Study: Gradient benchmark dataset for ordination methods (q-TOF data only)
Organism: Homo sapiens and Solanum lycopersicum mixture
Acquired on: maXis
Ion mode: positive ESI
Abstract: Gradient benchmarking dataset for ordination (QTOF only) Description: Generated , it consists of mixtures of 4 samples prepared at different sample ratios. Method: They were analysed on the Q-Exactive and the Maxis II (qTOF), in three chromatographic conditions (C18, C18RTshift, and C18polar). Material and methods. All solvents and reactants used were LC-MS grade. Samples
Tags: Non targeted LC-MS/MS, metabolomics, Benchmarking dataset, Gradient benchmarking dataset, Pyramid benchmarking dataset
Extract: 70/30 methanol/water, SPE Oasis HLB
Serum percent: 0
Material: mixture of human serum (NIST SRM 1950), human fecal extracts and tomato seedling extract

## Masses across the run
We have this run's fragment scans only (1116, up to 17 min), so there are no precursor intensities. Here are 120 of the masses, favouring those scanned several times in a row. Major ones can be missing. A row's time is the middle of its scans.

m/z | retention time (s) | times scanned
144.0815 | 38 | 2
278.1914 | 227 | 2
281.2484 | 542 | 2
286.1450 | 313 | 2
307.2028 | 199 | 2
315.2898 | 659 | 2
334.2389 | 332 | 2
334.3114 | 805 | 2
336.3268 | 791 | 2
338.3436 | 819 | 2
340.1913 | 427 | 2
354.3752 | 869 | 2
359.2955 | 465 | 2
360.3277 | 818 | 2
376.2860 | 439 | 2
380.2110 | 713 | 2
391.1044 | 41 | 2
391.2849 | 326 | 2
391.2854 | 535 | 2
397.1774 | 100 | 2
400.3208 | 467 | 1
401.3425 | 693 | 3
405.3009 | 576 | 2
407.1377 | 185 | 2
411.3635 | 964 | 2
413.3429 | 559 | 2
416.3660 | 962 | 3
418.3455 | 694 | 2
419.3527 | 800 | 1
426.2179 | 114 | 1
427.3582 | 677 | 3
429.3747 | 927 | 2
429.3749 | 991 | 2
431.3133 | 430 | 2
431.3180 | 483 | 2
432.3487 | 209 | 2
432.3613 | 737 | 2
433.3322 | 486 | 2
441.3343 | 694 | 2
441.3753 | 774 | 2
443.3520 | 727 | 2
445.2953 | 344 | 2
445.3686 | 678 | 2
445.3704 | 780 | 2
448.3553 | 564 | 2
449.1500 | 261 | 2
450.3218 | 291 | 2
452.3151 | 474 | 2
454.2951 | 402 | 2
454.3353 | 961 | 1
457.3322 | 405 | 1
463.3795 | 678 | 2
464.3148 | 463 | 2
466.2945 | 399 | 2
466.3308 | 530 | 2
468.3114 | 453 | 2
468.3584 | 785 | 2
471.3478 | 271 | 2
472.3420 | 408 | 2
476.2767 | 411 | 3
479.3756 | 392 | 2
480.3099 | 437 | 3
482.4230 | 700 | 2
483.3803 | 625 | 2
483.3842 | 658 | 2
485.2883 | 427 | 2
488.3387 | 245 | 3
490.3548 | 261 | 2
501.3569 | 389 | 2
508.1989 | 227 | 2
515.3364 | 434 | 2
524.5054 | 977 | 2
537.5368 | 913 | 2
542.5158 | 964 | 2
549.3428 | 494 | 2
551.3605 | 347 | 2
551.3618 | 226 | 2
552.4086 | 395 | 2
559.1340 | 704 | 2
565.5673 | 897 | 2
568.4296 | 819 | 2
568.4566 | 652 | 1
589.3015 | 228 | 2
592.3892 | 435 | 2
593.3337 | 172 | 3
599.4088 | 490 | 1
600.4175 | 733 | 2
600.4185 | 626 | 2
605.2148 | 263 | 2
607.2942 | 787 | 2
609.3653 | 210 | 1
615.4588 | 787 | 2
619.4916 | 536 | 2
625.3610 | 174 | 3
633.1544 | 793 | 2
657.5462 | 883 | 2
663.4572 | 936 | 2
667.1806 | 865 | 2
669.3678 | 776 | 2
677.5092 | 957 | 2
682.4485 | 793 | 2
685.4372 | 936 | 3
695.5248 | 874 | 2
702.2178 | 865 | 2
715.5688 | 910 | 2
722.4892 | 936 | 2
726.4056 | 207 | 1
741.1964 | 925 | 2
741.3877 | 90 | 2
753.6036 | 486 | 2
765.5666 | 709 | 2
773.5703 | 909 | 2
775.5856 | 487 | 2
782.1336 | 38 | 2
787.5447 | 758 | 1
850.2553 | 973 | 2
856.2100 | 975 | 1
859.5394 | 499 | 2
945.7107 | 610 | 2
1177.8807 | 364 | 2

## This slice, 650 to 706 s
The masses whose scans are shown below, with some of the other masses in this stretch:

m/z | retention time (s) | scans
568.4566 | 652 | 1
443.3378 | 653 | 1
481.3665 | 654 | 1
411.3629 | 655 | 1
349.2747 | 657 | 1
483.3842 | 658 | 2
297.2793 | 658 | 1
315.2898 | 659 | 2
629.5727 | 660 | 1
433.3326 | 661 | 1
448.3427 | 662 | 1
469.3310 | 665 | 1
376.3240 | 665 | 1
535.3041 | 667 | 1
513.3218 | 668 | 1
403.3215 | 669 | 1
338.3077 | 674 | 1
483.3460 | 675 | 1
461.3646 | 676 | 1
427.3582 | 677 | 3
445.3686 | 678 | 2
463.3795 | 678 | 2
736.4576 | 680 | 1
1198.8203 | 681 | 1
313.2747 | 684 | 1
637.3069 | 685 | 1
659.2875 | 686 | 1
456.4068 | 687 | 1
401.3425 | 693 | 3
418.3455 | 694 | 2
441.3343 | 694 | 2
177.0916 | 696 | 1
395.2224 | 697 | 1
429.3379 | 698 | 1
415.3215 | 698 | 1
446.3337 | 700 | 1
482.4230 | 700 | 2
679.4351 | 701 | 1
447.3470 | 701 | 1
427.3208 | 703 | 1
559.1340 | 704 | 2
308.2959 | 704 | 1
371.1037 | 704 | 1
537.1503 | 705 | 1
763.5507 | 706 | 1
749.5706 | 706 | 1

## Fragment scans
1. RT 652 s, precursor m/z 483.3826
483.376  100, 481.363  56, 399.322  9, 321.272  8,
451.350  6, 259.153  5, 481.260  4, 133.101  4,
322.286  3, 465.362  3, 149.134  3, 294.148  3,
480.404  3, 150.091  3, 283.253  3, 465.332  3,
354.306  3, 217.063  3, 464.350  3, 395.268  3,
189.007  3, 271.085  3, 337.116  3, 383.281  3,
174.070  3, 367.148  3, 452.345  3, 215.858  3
Small ions: 149.134 C11H17+, 133.101 C10H13+. Formula: undetermined. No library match.

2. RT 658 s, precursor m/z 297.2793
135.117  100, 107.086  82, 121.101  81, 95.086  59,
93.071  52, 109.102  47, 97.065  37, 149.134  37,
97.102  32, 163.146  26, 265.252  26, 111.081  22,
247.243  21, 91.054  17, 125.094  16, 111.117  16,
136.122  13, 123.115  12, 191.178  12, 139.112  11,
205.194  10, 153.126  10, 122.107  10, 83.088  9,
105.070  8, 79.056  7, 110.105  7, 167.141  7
Composition C19H37O2+; not identified further. (p = 1.00).
Assigned peaks:
  265.252 C18H33O+
  247.243 C18H31+
  149.134 C11H17+
  139.112 C9H15O+
  135.117 C10H15+
  121.101 C9H13+
  111.117 C8H15+
  111.081 C7H11O+
  109.102 C8H13+
  107.086 C8H11+
  105.070 C8H9+
  97.102 C7H13+
  97.065 C6H9O+
  95.086 C7H11+
  93.071 C7H9+
  91.054 C7H7+

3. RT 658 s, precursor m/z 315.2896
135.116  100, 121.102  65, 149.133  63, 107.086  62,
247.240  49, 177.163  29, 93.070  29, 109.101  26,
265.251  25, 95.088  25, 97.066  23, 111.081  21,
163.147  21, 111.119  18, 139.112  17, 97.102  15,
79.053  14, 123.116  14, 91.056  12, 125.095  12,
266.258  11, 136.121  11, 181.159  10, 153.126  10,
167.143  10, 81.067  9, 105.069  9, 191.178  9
Likely formula C19H38O3 ([M+H]+, ion C19H39O3+). (p = 0.98). Class: Fatty Acyls.
Assigned peaks:
  167.143 C11H19O+
  163.147 C12H19+
  149.133 C11H17+
  139.112 C9H15O+
  135.116 C10H15+
  123.116 C9H15+
  121.102 C9H13+
  111.081 C7H11O+
  109.101 C8H13+
  107.086 C8H11+
  105.069 C8H9+
  97.102 C7H13+
  97.066 C6H9O+
  93.070 C7H9+

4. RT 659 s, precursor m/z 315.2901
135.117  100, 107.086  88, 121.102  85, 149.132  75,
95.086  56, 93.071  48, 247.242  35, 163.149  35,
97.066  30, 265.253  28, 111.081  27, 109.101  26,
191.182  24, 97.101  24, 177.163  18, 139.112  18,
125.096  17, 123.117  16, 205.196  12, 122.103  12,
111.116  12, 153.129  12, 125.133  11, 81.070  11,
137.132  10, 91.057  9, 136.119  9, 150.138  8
Likely formula C19H38O3 ([M+H]+, ion C19H39O3+). (p = 0.99).
Assigned peaks:
  265.253 C18H33O+
  247.242 C18H31+
  153.129 C10H17O+
  149.132 C11H17+
  139.112 C9H15O+
  137.132 C10H17+
  135.117 C10H15+
  125.133 C9H17+
  125.096 C8H13O+
  123.117 C9H15+
  121.102 C9H13+
  111.116 C8H15+
  111.081 C7H11O+
  109.101 C8H13+
  107.086 C8H11+
  97.101 C7H13+
  95.086 C7H11+
  93.071 C7H9+
  81.070 C6H9+

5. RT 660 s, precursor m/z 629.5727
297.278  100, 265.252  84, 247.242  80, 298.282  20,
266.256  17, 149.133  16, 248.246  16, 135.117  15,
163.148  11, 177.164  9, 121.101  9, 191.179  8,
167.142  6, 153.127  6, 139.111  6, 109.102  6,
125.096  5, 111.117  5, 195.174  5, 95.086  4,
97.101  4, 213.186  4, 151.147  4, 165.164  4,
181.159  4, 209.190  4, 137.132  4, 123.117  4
Composition C38H77O6+; not identified further. (p = 0.99).
Assigned peaks:
  297.278 C19H37O2+
  265.252 C18H33O+
  247.242 C18H31+
  213.186 C13H25O2+
  195.174 C13H23O+
  191.179 C14H23+
  181.159 C12H21O+
  177.164 C13H21+
  165.164 C12H21+
  163.148 C12H19+
  153.127 C10H17O+
  149.133 C11H17+
  139.111 C9H15O+
  135.117 C10H15+
  125.096 C8H13O+
  121.101 C9H13+
  111.117 C8H15+
  109.102 C8H13+
  97.101 C7H13+
  95.086 C7H11+

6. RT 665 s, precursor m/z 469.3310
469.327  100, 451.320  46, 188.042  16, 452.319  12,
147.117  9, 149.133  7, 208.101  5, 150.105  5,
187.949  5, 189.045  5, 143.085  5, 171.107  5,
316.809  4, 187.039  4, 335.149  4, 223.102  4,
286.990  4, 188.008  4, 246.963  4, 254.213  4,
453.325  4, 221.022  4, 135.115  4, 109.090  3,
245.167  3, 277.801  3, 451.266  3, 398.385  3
Precursor loses H2O to 451.320. Small ions: 149.133 C11H17+, 147.117 C11H15+, 143.085 C11H11+. Formula candidates: C22H49N2O6S+, score 0.42. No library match.

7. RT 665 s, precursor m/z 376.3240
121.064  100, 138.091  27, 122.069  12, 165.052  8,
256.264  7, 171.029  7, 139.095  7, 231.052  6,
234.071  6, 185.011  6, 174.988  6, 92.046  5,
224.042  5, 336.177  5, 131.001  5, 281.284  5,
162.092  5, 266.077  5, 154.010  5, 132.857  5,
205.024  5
Best ion formula, uncertain: C24H42NO2+. This scan alone may not settle the call. (p = 0.64).
Assigned peaks:
  281.284 C19H37O+
  256.264 C16H34NO+
  162.092 C10H12NO+
  121.064 C8H9O+

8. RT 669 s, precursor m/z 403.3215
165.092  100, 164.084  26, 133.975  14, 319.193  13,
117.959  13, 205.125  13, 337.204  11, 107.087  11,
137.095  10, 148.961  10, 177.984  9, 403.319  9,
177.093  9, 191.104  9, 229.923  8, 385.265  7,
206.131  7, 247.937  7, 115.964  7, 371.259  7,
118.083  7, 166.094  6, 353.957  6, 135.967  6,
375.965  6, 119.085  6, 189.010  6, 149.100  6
Best ion formula, uncertain: C26H43O3+. (p = 0.80).
Assigned peaks:
  403.319 precursor
  165.092 C10H13O2+
  164.084 C10H12O2+•
  119.085 C9H11+

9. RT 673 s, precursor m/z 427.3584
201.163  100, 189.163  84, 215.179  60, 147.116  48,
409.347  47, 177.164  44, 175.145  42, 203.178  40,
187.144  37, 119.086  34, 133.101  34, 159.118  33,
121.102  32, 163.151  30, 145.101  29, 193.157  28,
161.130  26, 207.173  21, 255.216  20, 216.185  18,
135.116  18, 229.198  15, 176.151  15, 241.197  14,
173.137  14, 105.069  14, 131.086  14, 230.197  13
Composition C29H47O2+; not identified further. (p = 1.00).
Assigned peaks:
  409.347 C29H45O+
  215.179 C16H23+
  201.163 C15H21+
  189.163 C14H21+
  177.164 C13H21+
  159.118 C12H15+
  145.101 C11H13+
  135.116 C10H15+
  133.101 C10H13+
  131.086 C10H11+
  121.102 C9H13+
  119.086 C9H11+
  105.069 C8H9+

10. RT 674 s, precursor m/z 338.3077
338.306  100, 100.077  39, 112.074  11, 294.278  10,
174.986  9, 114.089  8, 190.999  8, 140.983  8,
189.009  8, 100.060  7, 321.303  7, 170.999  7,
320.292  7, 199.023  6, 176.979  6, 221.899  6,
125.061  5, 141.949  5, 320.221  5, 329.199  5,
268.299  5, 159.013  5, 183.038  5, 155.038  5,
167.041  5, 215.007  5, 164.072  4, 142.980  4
Small ions: 125.061 C7H9O2+, 100.077 C5H10NO+. Formula candidates: C21H40NO2+, score 0.20. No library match.

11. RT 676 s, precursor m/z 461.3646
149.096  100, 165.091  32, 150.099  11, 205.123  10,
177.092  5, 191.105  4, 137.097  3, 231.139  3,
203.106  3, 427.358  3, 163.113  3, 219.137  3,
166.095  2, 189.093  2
Composition C29H49O4+; not identified further. (p = 0.91).
Assigned peaks:
  205.123 C13H17O2+
  177.092 C11H13O2+
  165.091 C10H13O2+
  149.096 C10H13O+

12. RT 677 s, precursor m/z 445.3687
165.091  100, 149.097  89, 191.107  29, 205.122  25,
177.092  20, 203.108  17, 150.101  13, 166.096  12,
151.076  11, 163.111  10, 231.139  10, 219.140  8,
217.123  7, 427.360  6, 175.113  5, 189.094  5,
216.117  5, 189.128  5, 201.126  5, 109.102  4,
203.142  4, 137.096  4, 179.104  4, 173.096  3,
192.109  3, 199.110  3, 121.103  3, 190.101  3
Composition C29H49O3+; not identified further. (p = 1.00). Class: Prenol lipids.
Assigned peaks:
  427.360 C29H47O2+
  231.139 C15H19O2+
  217.123 C14H17O2+
  205.122 C13H17O2+
  203.108 C13H15O2+
  191.107 C12H15O2+
  189.128 C13H17O+
  177.092 C11H13O2+
  175.113 C12H15O+
  165.091 C10H13O2+
  163.111 C11H15O+
  151.076 C9H11O2+
  149.097 C10H13O+
  137.096 C9H13O+
  109.102 C8H13+

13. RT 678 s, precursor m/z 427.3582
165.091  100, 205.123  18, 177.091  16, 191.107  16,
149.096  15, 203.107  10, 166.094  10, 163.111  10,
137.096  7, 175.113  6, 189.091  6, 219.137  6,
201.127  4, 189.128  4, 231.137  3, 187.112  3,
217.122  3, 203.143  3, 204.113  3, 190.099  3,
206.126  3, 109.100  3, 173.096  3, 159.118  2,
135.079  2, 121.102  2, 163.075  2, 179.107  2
Composition C29H47O2+; not identified further. (p = 0.94).
Assigned peaks:
  219.137 C14H19O2+
  205.123 C13H17O2+
  203.107 C13H15O2+
  191.107 C12H15O2+
  189.091 C12H13O2+
  177.091 C11H13O2+
  165.091 C10H13O2+
  163.111 C11H15O+
  149.096 C10H13O+
  137.096 C9H13O+
Ranked candidates for C29H46O2 [M+H]+:
  CC(C)=CCCC(C)=CCCC(C)CCCC1(C)CCc2c(C)c(O)c(C)c(C)c2O1, p=0.46
  none of these, p=0.54

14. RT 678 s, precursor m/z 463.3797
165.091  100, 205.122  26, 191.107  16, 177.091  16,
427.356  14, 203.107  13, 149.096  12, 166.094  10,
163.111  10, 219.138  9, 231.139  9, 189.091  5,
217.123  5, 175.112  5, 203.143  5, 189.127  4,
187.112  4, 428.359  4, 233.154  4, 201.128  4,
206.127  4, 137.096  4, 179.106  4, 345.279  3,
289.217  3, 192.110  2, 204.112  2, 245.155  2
Likely formula C29H50O4 ([M+H]+, ion C29H51O4+). (p = 0.98).
Assigned peaks:
  427.356 C29H47O2+
  231.139 C15H19O2+
  219.138 C14H19O2+
  217.123 C14H17O2+
  205.122 C13H17O2+
  203.143 C14H19O+
  203.107 C13H15O2+
  191.107 C12H15O2+
  189.127 C13H17O+
  189.091 C12H13O2+
  187.112 C13H15O+
  177.091 C11H13O2+
  175.112 C12H15O+
  165.091 C10H13O2+
  163.111 C11H15O+
  149.096 C10H13O+
Ranked candidates for C29H50O4 [M+H]+:
  Cc1c(C)c2c(c(C)c1O)CCC(C)(CCCC(C)CCCC(C)(O)CCCC(C)(C)O)O2, p=0.22
  Cc1c(C)c2c(c(C)c1O)CCC(C)(CCCC(C)CC(O)CC(C)CCCC(C)(C)O)O2, p=0.05
  CC1=C(C)C(=O)C(CCC(C)(O)CCCC(C)CCCC(C)CCCC(C)CO)=C(C)C1=O, p=0.04
  none of these, p=0.69

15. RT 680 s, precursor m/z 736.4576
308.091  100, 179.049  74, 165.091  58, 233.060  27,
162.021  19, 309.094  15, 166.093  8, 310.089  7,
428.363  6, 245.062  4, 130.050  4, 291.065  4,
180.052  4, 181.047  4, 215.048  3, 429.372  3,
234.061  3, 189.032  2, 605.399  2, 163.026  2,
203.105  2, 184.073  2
Likely formula C39H65N3O8S ([M+H]+, ion C39H66N3O8S+). (p = 0.90).
Assigned peaks:
  428.363 C27H46N3O+
  310.089 C18H16NO2S+
  165.091 C10H13O2+
  130.050 C5H8NO3+

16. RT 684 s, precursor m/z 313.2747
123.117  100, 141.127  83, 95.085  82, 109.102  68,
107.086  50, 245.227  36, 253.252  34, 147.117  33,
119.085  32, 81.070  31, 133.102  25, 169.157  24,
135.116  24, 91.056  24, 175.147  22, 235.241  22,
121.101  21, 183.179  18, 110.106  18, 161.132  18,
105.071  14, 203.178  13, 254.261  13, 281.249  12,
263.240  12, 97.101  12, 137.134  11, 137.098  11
Likely formula C19H36O3 ([M+H]+, ion C19H37O3+). (p = 0.99).
Assigned peaks:
  281.249 C18H33O2+
  253.252 C17H33O+
  245.227 C18H29+
  235.241 C17H31+
  161.132 C12H17+
  147.117 C11H15+
  141.127 C9H17O+
  137.134 C10H17+
  133.102 C10H13+
  123.117 C9H15+
  121.101 C9H13+
  119.085 C9H11+
  109.102 C8H13+
  107.086 C8H11+
  105.071 C8H9+
  97.101 C7H13+
  95.085 C7H11+
  81.070 C6H9+
Ranked candidates for C19H36O3 [M+H]+:
  Methyl 10-oxooctadecanoate, CCCCCCCCC(=O)CCCCCCCCC(=O)OC, p=0.10
  none of these, p=0.90

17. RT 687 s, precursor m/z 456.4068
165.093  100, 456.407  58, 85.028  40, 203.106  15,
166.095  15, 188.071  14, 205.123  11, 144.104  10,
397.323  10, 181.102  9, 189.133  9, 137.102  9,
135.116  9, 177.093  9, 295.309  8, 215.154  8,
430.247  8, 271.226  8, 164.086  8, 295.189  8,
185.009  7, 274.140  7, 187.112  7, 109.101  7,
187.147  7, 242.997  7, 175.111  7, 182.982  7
Best ion formula, uncertain: C27H54NO4+. This scan alone may not settle the call.

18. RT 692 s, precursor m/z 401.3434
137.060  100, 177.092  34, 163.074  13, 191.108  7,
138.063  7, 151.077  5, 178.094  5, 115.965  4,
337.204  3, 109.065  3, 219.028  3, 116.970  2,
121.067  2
Best ion formula, uncertain: C27H45O2+. The call may need more than this one scan. (p = 0.51).
Assigned peaks:
  191.108 C12H15O2+
  177.092 C11H13O2+
  137.060 C8H9O2+
Ranked candidates for C27H44O2 [M+H]+:
  CC(=CCCC(C)CCCC1(C)CCc2cc(O)cc(C)c2O1)CCCC(C)C, p=0.16
  none of these, p=0.84

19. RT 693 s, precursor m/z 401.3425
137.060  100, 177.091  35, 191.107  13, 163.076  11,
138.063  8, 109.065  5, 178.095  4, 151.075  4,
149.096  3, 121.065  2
Composition C27H45O2+; not identified further. (p = 0.99).
Assigned peaks:
  191.107 C12H15O2+
  177.091 C11H13O2+
  163.076 C10H11O2+
  137.060 C8H9O2+
  109.065 C7H9O+

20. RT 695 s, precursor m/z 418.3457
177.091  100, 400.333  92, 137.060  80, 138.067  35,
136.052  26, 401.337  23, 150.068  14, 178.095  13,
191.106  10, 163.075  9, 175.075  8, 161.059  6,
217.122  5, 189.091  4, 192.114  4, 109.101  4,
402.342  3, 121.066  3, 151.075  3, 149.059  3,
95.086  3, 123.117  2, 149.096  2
Precursor loses H2O to 400.333. Formula candidates: C25H44N3O2+, score 0.46. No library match.

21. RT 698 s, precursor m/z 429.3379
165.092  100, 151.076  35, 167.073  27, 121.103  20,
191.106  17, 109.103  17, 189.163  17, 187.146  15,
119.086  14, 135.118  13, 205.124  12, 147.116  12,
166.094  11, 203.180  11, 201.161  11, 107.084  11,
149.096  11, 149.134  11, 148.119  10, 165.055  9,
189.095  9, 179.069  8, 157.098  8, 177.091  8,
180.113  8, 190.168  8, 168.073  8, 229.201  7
Composition C28H45O3+; not identified further. (p = 0.90).
Assigned peaks:
  203.180 C15H23+
  191.106 C12H15O2+
  189.163 C14H21+
  177.091 C11H13O2+
  165.092 C10H13O2+
  165.055 C9H9O3+
  151.076 C9H11O2+
  149.096 C10H13O+
  147.116 C11H15+
  135.118 C10H15+
  119.086 C9H11+

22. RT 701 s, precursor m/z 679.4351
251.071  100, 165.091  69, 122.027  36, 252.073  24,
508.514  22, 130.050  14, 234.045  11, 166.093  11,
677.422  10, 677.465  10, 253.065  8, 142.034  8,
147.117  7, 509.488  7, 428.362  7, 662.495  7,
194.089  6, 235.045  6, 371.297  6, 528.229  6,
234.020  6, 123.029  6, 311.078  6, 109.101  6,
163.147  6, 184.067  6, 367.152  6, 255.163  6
Small ions: 147.117 C11H15+, 130.050 C5H8NO3+, 109.101 C8H13+. Formula: undetermined. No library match.

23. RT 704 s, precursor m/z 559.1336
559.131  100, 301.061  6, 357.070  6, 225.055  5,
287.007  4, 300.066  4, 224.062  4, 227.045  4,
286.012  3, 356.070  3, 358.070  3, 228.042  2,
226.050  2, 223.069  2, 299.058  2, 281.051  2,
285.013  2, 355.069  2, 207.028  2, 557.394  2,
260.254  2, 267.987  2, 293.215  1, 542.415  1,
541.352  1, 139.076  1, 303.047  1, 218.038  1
Small ions: 139.076 C8H11O2+. Formula: undetermined. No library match.

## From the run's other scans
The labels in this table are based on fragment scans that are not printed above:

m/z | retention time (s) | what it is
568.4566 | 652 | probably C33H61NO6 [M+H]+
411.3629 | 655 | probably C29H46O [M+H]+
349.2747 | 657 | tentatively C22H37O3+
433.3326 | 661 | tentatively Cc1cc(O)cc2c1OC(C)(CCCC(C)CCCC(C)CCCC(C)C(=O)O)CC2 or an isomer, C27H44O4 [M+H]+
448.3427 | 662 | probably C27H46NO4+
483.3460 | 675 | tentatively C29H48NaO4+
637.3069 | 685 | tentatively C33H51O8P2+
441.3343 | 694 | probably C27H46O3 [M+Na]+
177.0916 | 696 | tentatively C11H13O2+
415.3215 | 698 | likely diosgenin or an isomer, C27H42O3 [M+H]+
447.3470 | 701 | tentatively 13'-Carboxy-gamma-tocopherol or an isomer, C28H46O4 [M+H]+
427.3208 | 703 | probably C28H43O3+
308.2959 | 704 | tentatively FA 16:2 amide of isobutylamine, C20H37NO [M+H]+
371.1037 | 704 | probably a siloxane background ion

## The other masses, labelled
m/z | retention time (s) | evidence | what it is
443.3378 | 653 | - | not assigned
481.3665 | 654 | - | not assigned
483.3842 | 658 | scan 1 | not assigned
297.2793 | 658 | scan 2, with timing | probably [M+H-H2O]+ of the molecule that gives 315.2898 (C19H38O3)
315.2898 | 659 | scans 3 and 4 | probably C19H38O3 [M+H]+
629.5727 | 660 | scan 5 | C38H77O6+
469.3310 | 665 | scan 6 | not assigned
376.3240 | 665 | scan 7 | tentatively C24H42NO2+
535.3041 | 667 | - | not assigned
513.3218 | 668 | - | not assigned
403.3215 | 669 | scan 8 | tentatively C26H43O3+
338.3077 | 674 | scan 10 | not assigned
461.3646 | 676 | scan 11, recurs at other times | C29H49O4+ (perhaps background, or a peak's tail)
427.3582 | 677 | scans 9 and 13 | C29H47O2+
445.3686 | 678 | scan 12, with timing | probably [M+H-H2O]+ of the molecule that gives 463.3795 (C29H50O4)
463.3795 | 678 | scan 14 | probably C29H50O4 [M+H]+
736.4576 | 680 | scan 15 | probably C39H65N3O8S [M+H]+
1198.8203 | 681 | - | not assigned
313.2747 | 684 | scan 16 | probably C19H36O3 [M+H]+
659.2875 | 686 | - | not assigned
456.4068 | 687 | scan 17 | tentatively C27H54NO4+
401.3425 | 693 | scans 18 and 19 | tentatively C27H45O2+
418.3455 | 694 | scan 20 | not assigned
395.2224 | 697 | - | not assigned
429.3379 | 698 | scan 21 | C28H45O3+
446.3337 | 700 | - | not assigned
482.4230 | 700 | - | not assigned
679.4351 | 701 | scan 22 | not assigned
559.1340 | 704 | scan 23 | not assigned
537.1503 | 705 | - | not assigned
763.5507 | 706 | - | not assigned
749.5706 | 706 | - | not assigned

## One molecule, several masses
- At 659 s, 2 masses probably come from one molecule, C19H38O3: 315.2898 [M+H]+ and 297.2793 [M+H-H2O]+.
- At 678 s, 2 masses probably come from one molecule, C29H50O4: 463.3795 [M+H]+ and 445.3686 [M+H-H2O]+.